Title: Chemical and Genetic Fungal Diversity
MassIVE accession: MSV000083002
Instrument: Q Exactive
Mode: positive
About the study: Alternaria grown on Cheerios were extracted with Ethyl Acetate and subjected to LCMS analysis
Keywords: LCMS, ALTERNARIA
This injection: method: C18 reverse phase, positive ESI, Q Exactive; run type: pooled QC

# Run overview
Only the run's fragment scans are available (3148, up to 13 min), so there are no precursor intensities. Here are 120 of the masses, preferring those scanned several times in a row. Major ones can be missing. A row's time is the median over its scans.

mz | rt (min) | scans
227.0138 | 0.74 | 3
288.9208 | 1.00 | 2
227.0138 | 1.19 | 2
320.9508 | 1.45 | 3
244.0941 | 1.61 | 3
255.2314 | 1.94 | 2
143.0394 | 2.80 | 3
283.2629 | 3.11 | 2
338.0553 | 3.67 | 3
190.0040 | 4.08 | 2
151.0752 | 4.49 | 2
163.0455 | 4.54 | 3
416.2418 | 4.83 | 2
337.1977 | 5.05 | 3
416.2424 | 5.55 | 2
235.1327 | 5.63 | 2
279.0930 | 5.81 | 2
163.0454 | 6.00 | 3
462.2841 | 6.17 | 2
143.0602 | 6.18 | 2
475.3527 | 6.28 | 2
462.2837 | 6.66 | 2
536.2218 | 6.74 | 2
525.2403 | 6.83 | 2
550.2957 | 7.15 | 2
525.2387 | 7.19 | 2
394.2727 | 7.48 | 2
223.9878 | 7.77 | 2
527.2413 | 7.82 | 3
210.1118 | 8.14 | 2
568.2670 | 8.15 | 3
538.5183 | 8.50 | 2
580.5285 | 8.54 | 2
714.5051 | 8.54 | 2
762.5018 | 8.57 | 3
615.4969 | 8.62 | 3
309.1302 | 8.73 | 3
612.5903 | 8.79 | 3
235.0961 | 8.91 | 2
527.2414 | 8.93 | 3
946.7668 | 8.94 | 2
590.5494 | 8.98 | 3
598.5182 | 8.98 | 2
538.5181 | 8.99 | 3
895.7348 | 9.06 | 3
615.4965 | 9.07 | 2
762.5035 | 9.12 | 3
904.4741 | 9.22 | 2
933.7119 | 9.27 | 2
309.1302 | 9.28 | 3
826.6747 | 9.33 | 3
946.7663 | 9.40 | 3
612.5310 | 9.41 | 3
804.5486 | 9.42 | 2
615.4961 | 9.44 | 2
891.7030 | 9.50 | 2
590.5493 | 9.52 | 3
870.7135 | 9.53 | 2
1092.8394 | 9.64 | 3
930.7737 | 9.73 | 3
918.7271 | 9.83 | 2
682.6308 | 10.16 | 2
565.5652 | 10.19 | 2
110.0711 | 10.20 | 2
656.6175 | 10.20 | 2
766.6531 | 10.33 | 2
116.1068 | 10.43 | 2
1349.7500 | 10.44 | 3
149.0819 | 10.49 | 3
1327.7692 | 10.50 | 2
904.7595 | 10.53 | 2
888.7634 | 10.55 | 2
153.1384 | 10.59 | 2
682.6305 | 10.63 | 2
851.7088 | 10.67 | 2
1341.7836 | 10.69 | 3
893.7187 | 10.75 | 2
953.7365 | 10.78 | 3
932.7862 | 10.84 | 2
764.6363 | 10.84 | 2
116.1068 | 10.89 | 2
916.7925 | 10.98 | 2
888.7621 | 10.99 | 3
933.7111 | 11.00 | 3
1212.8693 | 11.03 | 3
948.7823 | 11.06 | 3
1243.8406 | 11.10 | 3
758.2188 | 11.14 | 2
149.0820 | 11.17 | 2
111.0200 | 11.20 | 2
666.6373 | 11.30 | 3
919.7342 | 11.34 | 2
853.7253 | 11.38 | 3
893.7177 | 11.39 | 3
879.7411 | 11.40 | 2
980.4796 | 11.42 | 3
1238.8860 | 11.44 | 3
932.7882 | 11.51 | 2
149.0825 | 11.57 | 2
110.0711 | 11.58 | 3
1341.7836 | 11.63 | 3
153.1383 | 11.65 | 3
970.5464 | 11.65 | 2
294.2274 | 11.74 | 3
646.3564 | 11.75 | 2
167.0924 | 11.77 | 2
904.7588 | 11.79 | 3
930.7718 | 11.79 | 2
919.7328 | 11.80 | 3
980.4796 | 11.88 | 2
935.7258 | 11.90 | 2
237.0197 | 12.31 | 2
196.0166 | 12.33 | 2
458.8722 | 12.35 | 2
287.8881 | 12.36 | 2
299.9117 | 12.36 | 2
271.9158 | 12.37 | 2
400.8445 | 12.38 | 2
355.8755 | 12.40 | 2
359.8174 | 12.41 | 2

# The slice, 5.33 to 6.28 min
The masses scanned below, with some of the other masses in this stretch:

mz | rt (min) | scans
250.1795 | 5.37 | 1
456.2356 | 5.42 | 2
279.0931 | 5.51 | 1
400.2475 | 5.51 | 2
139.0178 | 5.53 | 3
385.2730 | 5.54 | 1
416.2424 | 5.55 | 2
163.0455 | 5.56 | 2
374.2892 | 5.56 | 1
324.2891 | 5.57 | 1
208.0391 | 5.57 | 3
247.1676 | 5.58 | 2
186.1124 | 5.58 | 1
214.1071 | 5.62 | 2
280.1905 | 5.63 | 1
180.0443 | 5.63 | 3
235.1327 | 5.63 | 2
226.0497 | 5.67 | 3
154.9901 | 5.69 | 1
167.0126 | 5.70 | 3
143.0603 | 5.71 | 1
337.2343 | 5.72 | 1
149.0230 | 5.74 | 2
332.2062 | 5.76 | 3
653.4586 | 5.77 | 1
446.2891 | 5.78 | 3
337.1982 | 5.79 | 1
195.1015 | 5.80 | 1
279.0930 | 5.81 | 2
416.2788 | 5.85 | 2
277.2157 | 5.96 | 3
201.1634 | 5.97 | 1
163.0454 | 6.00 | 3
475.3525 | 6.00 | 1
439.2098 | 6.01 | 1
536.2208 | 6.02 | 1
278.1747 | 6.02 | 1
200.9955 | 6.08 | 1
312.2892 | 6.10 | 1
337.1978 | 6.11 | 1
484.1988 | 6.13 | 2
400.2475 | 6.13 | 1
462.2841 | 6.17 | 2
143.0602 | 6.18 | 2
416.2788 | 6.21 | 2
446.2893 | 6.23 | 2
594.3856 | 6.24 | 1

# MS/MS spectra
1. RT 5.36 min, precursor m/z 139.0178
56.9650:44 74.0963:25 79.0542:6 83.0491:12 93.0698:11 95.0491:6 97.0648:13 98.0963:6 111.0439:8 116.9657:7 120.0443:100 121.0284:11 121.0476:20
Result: Probably not a sample metabolite as such: calcium adduct ion, CaC4H7N2O+. A better scan would help confirm this.

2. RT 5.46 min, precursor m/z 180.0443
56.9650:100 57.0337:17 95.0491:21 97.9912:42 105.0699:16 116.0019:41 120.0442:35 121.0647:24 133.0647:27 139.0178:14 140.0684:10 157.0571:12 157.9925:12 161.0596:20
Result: Probably not a sample metabolite as such: calcium adduct ion, CaC6H10N3O+. A better scan would help confirm this.

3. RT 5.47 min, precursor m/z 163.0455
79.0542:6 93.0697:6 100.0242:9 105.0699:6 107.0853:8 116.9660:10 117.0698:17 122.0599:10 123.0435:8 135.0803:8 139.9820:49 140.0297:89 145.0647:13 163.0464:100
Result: Small ions: 117.0698 C9H9+.

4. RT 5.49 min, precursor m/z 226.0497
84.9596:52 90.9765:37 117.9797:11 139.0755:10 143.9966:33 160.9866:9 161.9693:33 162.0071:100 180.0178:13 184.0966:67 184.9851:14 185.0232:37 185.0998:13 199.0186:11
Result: Unknown.

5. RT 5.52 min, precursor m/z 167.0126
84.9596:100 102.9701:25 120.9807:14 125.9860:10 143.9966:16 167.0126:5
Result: Likely inorganic or metal-containing ion.

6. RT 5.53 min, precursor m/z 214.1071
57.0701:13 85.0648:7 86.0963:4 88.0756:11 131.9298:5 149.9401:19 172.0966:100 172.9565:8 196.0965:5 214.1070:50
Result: Likely formula C10H15NO4 ([M+H]+, ion C10H16NO4+).
Peak formulas, by exact mass: 57.0701 C4H9+; 85.0648 C5H9O+; 86.0963 C5H12N+; 88.0756 C4H10NO+; 172.0966 C8H14NO3+ loss of C2H2O; 196.0965 C10H14NO3+ loss of H2O; 214.1070 C10H16NO4+ (precursor)

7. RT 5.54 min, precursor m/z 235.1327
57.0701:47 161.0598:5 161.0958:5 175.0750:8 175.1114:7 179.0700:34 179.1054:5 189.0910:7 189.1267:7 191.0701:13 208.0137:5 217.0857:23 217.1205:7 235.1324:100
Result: Composition C14H19O3+; not identified further.
Ranked candidates for C14H18O3 [M+H]+: 0.15 Stiripentol, CC(C)(C)C(O)C=Cc1ccc2c(c1)OCO2; 0.85 other
Peak formulas, by exact mass: 57.0701 C4H9+; 161.0598 C10H9O2+ loss of C4H10O; 161.0958 C11H13O+ loss of C3H6O2; 175.0750 C11H11O2+ loss of C3H8O; 175.1114 C12H15O+ loss of C2H4O2; 179.0700 C10H11O3+ loss of C4H8; 189.0910 C12H13O2+ loss of C2H6O; 189.1267 C13H17O+ loss of CH2O2; 191.0701 C11H11O3+ loss of C3H8; 235.1324 C14H19O3+ (precursor)

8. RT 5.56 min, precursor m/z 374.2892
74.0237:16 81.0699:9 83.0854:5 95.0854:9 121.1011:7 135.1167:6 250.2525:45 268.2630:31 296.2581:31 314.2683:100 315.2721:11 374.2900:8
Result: Likely formula C20H39NO5 ([M+H]+, ion C20H40NO5+). Class: Carboxylic acids and derivatives.
Ranked candidates for C20H39NO5 [M+H]+: 0.12 CCCCCCCCCCCCCC(CC(O)C(N)C(=O)O)OC(C)=O (in silico); 0.88 other
Peak formulas, by exact mass: 74.0237 C2H4NO2+; 81.0699 C6H9+; 83.0854 C6H11+; 95.0854 C7H11+; 121.1011 C9H13+; 135.1167 C10H15+; 250.2525 C17H32N+; 268.2630 C17H34NO+; 296.2581 C18H34NO2+ loss of C2H6O3; 314.2683 C18H36NO3+ loss of C2H4O2; 374.2900 C20H40NO5+ (precursor)

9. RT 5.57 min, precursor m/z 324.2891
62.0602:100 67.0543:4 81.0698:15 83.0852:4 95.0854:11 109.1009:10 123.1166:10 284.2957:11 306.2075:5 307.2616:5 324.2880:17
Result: NAE 18:2, C20H37NO2, [M+H]+; N-acylethanolamine by its class-specific fragments.
Peak formulas, by exact mass: 62.0602 C2H8NO+; 67.0543 C5H7+; 81.0698 C6H9+; 83.0852 C6H11+; 95.0854 C7H11+; 109.1009 C8H13+; 123.1166 C9H15+; 307.2616 C20H35O2+ loss of NH3; 324.2880 C20H38NO2+ (precursor)

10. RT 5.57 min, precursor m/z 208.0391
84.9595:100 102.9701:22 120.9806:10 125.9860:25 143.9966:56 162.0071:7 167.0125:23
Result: Probably not a sample metabolite as such: calcium adduct ion, CaC7H10N3O2+.

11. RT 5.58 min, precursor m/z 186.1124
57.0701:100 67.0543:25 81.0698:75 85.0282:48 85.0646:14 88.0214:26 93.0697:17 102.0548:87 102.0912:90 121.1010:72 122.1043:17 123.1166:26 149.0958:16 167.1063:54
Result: Likely formula C9H15NO3 ([M+H]+, ion C9H16NO3+).
Ranked candidates for C9H15NO3 [M+H]+: 0.07 CC(=O)CC(=O)NC(=O)CC(C)C (in silico); 0.06 2-methyl-N-(3-oxobutanoyl)butanamide, CCC(C)C(=O)NC(=O)CC(C)=O; 0.04 N-(3-oxobutanoyl)pentanamide, CCCCC(=O)NC(=O)CC(C)=O; 0.83 other
Peak formulas, by exact mass: 57.0701 C4H9+; 67.0543 C5H7+; 81.0698 C6H9+; 85.0282 C4H5O2+; 85.0646 C5H9O+; 93.0697 C7H9+ loss of C2H7NO3; 102.0548 C4H8NO2+ loss of C5H8O; 102.0912 C5H12NO+ loss of C4H4O2

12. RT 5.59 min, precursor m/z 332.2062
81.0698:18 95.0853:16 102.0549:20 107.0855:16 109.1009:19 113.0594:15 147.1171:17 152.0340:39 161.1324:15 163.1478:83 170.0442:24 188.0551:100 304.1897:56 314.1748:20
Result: Tentative composition C16H30NO6+. The call may need more than this one scan.
Peak formulas, by exact mass: 81.0698 C6H9+; 95.0853 C7H11+; 107.0855 C8H11+; 109.1009 C8H13+; 113.0594 C6H9O2+; 147.1171 C11H15+; 152.0340 C7H6NO3+; 161.1324 C12H17+; 163.1478 C12H19+; 170.0442 C7H8NO4+; 188.0551 C7H10NO5+

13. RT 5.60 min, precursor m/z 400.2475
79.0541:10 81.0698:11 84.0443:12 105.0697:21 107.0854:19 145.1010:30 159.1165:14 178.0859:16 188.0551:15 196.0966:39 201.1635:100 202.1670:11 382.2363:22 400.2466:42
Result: [M+H]+ of C24H33NO4. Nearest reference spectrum Altersetin, CC=CC=CC1C=CC2CC(C)CCC2C1(C)C(O)=C1C(=O)C(C(C)O)N=C1O; the fit is partial, so an isomer is as likely. The spectrum does not separate it from CC=CC=CC1C=CC2CC(C)CCC2C1(C)C(=O)c1c(O)[nH]c(C(C)O)c1O. Belongs to Organoheterocyclic compounds > Pyrrolines.
Peak formulas, by exact mass: 79.0541 C6H7+; 81.0698 C6H9+; 84.0443 C4H6NO+; 105.0697 C8H9+; 107.0854 C8H11+; 145.1010 C11H13+; 159.1165 C12H15+; 178.0859 C10H12NO2+; 196.0966 C10H14NO3+; 201.1635 C15H21+; 382.2363 C24H32NO3+ loss of H2O; 400.2466 C24H34NO4+ (precursor)

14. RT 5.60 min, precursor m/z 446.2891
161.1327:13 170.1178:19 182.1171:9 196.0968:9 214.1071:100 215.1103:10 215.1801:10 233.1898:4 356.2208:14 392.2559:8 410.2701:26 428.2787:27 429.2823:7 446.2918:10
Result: Likely formula C26H39NO5 ([M+H]+, ion C26H40NO5+).
Peak formulas, by exact mass: 161.1327 C12H17+; 170.1178 C9H16NO2+; 182.1171 C10H16NO2+; 196.0968 C10H14NO3+; 214.1071 C10H16NO4+; 215.1801 C16H23+; 233.1898 C16H25O+; 356.2208 C22H30NO3+ loss of C4H10O2; 428.2787 C26H38NO4+ loss of H2O; 446.2918 C26H40NO5+ (precursor)

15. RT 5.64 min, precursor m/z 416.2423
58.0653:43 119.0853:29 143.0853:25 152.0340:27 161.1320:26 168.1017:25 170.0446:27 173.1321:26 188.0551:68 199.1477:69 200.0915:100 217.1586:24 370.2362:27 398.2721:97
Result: Likely formula C24H33NO5 ([M+H]+, ion C24H34NO5+).
Peak formulas, by exact mass: 58.0653 C3H8N+; 119.0853 C9H11+; 143.0853 C11H11+; 152.0340 C7H6NO3+; 161.1320 C12H17+; 168.1017 C9H14NO2+; 170.0446 C7H8NO4+; 173.1321 C13H17+; 188.0551 C7H10NO5+; 199.1477 C15H19+; 200.0915 C9H14NO4+; 217.1586 C15H21O+; 370.2362 C23H32NO3+ loss of CH2O2

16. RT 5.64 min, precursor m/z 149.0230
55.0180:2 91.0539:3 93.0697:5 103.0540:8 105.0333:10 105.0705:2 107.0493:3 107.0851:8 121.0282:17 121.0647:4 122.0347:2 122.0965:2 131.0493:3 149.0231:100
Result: Composition C8H5O3+; not identified further.

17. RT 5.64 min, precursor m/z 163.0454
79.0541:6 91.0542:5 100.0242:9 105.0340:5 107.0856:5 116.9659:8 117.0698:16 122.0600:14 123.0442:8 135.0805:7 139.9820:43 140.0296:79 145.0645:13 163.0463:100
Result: Small ions: 117.0698 C9H9+, 91.0542 C7H7+.

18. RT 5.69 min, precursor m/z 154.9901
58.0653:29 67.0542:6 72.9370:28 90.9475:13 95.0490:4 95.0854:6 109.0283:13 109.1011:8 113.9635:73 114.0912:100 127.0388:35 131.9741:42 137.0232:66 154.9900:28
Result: Probably not a sample metabolite as such: iron adduct ion, FeC4H7N2O+.

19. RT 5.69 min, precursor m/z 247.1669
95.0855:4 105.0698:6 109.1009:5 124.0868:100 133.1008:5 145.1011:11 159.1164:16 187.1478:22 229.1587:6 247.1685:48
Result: Tentative composition C16H23O2+.

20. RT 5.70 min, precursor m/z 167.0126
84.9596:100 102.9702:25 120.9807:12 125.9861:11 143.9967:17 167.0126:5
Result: Likely inorganic or metal-containing ion.

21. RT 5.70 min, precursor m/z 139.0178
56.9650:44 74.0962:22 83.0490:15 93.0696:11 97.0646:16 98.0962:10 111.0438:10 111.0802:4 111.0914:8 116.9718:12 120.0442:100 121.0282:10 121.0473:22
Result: Probably not a sample metabolite as such: calcium adduct ion, CaC4H7N2O+. A better scan would help confirm this.

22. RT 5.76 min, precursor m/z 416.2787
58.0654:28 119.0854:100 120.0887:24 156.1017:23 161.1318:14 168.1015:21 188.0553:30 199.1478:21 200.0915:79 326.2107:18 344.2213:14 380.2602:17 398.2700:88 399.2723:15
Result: Likely formula C25H37NO4 ([M+H]+, ion C25H38NO4+).
Ranked candidates for C25H37NO4 [M+H]+: 0.21 CC1CC(C)C2C(C=CC(C3(C)OC3C)C2C(=O)C2=C(O)C(C(C)C)N(C)C2=O)C1; 0.79 other
Peak formulas, by exact mass: 58.0654 C3H8N+; 119.0854 C9H11+; 156.1017 C8H14NO2+; 161.1318 C12H17+; 168.1015 C9H14NO2+; 199.1478 C15H19+; 200.0915 C9H14NO4+; 326.2107 C21H28NO2+ loss of C4H10O2; 344.2213 C21H30NO3+ loss of C4H8O

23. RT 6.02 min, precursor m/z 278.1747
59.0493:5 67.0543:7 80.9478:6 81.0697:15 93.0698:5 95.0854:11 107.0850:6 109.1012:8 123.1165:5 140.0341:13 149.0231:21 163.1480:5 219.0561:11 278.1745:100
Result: Likely formula C16H23NO3 ([M+H]+, ion C16H24NO3+).
Ranked candidates for C16H23NO3 [M+H]+: 0.17 Cordypyridone B, C=CC1(C)CC(C)CC(C)C1c1c(O)ccn(O)c1=O; 0.08 CC1CC(C)C2c3c(ccn(O)c3=O)OC(C)C2(C)C1; 0.04 Asperpyridone A, COn1ccc2c(c1=O)C1C(C)CC(C)CC1C(C)O2; 0.04 Hypocrellutin A, CC1CC(C)C2c3c(ccn(O)c3=O)OC(C)(C1)C2C; 0.03 Methyl pyridoxatin, C=CC1CC(C)CC(C)C1c1c(O)ccn(OC)c1=O; 0.64 other
Peak formulas, by exact mass: 59.0493 C3H7O+; 67.0543 C5H7+; 81.0697 C6H9+; 93.0698 C7H9+; 95.0854 C7H11+; 107.0850 C8H11+; 109.1012 C8H13+; 123.1165 C9H15+; 140.0341 C6H6NO3+; 149.0231 C8H5O3+; 163.1480 C12H19+; 278.1745 C16H24NO3+ (precursor)

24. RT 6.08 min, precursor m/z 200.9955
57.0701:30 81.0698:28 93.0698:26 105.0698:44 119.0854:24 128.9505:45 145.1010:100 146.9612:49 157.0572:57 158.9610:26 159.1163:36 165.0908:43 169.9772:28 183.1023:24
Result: Not annotated.

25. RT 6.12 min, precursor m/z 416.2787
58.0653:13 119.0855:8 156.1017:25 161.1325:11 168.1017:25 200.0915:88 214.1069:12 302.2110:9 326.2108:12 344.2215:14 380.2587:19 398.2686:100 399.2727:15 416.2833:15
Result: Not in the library, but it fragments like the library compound (CCC(C)c1c(O)c(C(=O)C2C3C(C)CC(C)CC3C=CC2C2(C)OC2C)c(O)n1C) offset by -14.0157 = -CH2. Formula C25H37NO4, [M+H]+. Likely change: one CH2 fewer (demethylated form or lower homolog). The formula is firmer than the structure.
Peak formulas, by exact mass: 119.0855 C9H11+; 156.1017 C8H14NO2+; 161.1325 C12H17+; 168.1017 C9H14NO2+; 200.0915 C9H14NO4+; 214.1069 C10H16NO4+; 302.2110 C19H28NO2+; 326.2108 C21H28NO2+ loss of C4H10O2; 344.2215 C21H30NO3+ loss of C4H8O; 380.2587 C25H34NO2+ loss of 2 H2O; 398.2686 C25H36NO3+ loss of H2O; 416.2833 C25H38NO4+ (precursor)

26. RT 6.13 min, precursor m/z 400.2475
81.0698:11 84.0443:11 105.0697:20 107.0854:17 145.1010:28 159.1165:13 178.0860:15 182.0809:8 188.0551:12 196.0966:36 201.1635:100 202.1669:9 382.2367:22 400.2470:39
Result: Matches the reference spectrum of Altersetin. Formula C24H33NO4, ion [M+H]+, structure N1=C(O)C(=C(O)C2(C)C(C=CC=CC)C=CC3CC(C)CCC32)C(=O)C1C(C)O. The isomer CC=CC=CC1C=CC2CC(C)CCC2C1(C)C(=O)c1c(O)[nH]c(C(C)O)c1O fits about as well. (Organoheterocyclic compounds / Pyrrolines).
Peak formulas, by exact mass: 81.0698 C6H9+; 84.0443 C4H6NO+; 105.0697 C8H9+; 107.0854 C8H11+; 145.1010 C11H13+; 159.1165 C12H15+; 178.0860 C10H12NO2+; 182.0809 C9H12NO3+; 196.0966 C10H14NO3+; 201.1635 C15H21+; 382.2367 C24H32NO3+ loss of H2O; 400.2470 C24H34NO4+ (precursor)

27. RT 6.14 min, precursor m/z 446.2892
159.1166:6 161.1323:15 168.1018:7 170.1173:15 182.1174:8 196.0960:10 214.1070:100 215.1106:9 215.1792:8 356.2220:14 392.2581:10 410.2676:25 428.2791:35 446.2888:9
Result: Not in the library, but it fragments like a known compound (CCC(C)c1c(O)c(C(=O)C2C3C(C)CC(C)CC3C=CC2C2(C)OC2C)c(O)n1C) offset by +15.9949 = +O. Formula C26H39NO5, [M+H]+. Treat the relationship as a lead only.
Peak formulas, by exact mass: 159.1166 C12H15+; 161.1323 C12H17+; 168.1018 C9H14NO2+; 170.1173 C9H16NO2+; 182.1174 C10H16NO2+; 196.0960 C10H14NO3+; 214.1070 C10H16NO4+; 215.1792 C16H23+; 356.2220 C22H30NO3+ loss of C4H10O2; 410.2676 C26H36NO3+ loss of 2 H2O; 428.2791 C26H38NO4+ loss of H2O; 446.2888 C26H40NO5+ (precursor)

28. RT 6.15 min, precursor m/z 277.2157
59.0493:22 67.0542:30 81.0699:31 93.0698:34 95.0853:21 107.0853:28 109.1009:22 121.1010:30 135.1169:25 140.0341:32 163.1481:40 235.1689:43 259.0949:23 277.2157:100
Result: Composition C18H29O2+; not identified further.
Peak formulas, by exact mass: 59.0493 C3H7O+; 67.0542 C5H7+; 81.0699 C6H9+; 93.0698 C7H9+; 95.0853 C7H11+; 107.0853 C8H11+; 109.1009 C8H13+; 121.1010 C9H13+; 135.1169 C10H15+; 163.1481 C12H19+; 235.1689 C15H23O2+ loss of C3H6; 277.2157 C18H29O2+ (precursor)

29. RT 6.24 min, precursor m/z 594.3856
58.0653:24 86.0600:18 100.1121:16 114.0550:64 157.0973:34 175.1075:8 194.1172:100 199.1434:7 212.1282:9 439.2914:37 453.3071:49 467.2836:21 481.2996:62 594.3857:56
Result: Tentatively Destruxin B, CCC(C)C1N=C(O)C2CCCN2C(=O)C(CC(C)C)OC(=O)CCN=C(O)C(C)N(C)C(=O)C(C(C)C)N(C)C1=O or a related isomer (C30H51N5O7, [M+H]+). Class: Peptidomimetics.
Peak formulas, by exact mass: 58.0653 C3H8N+; 86.0600 C4H8NO+; 100.1121 C6H14N+; 114.0550 C5H8NO2+; 157.0973 C7H13N2O2+; 175.1075 C7H15N2O3+; 194.1172 C11H16NO2+; 199.1434 C10H19N2O2+; 212.1282 C11H18NO3+; 439.2914 C22H39N4O5+; 453.3071 C23H41N4O5+; 594.3857 C30H52N5O7+ (precursor)

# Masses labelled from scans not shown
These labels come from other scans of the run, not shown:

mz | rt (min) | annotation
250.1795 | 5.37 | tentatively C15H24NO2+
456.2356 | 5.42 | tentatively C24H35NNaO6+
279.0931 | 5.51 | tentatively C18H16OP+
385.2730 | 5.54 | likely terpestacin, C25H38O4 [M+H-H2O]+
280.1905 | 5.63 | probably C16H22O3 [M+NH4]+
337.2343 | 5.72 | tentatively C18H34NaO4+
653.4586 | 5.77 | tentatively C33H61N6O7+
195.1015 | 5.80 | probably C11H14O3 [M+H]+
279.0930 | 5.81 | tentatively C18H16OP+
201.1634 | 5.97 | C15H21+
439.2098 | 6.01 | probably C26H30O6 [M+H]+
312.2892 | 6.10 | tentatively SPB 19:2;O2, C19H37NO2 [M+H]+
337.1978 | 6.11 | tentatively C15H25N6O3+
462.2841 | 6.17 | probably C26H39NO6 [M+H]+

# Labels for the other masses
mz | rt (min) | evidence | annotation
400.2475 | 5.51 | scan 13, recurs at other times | tentatively Altersetin or an isomer, C24H33NO4 [M+H]+ (perhaps background, or a peak's tail)
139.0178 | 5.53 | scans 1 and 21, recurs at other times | probably a calcium adduct ion (perhaps background, or a peak's tail)
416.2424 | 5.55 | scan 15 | probably C24H33NO5 [M+H]+
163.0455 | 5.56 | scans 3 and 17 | unlabelled
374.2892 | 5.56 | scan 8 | probably C20H39NO5 [M+H]+
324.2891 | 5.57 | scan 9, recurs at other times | NAE 18:2, C20H37NO2 [M+H]+ (perhaps background, or a peak's tail)
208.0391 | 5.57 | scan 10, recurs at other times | probably a calcium adduct ion (perhaps background, or a peak's tail)
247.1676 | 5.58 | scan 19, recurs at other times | tentatively C16H23O2+ (perhaps background, or a peak's tail)
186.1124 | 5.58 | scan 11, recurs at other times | probably C9H15NO3 [M+H]+ (perhaps background, or a peak's tail)
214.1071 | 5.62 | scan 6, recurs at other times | probably C10H15NO4 [M+H]+ (perhaps background, or a peak's tail)
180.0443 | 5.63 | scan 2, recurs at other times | probably a calcium adduct ion (perhaps background, or a peak's tail)
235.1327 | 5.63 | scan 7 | C14H19O3+
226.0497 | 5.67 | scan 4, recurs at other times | unlabelled (perhaps background, or a peak's tail)
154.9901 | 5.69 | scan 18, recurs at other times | probably an iron adduct ion (perhaps background, or a peak's tail)
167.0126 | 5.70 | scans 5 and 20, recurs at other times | probably an inorganic or metal-containing ion (perhaps background, or a peak's tail)
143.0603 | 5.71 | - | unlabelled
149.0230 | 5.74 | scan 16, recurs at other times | probably C8H5O3+ (perhaps background, or a peak's tail)
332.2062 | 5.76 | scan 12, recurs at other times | tentatively C16H30NO6+ (perhaps background, or a peak's tail)
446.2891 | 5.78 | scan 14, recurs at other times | probably C26H39NO5 [M+H]+ (perhaps background, or a peak's tail)
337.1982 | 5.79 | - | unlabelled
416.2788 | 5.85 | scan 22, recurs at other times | probably C25H37NO4 [M+H]+ (perhaps background, or a peak's tail)
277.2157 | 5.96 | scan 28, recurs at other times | C18H29O2+ (perhaps background, or a peak's tail)
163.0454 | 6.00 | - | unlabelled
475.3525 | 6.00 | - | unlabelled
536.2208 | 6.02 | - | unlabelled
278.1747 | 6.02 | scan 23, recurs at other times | probably C16H23NO3 [M+H]+ (perhaps background, or a peak's tail)
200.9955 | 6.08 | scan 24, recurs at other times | unlabelled (perhaps background, or a peak's tail)
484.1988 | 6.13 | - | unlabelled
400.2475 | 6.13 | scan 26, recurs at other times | putatively Altersetin or an isomer, C24H33NO4 [M+H]+ (perhaps background, or a peak's tail)
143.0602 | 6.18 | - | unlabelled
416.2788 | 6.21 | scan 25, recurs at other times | probably C25H37NO4 [M+H]+ (perhaps background, or a peak's tail)
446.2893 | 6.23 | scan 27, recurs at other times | probably C26H39NO5 [M+H]+ (perhaps background, or a peak's tail)
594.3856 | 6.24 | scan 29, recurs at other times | tentatively Destruxin B or an isomer, C30H51N5O7 [M+H]+ (perhaps background, or a peak's tail)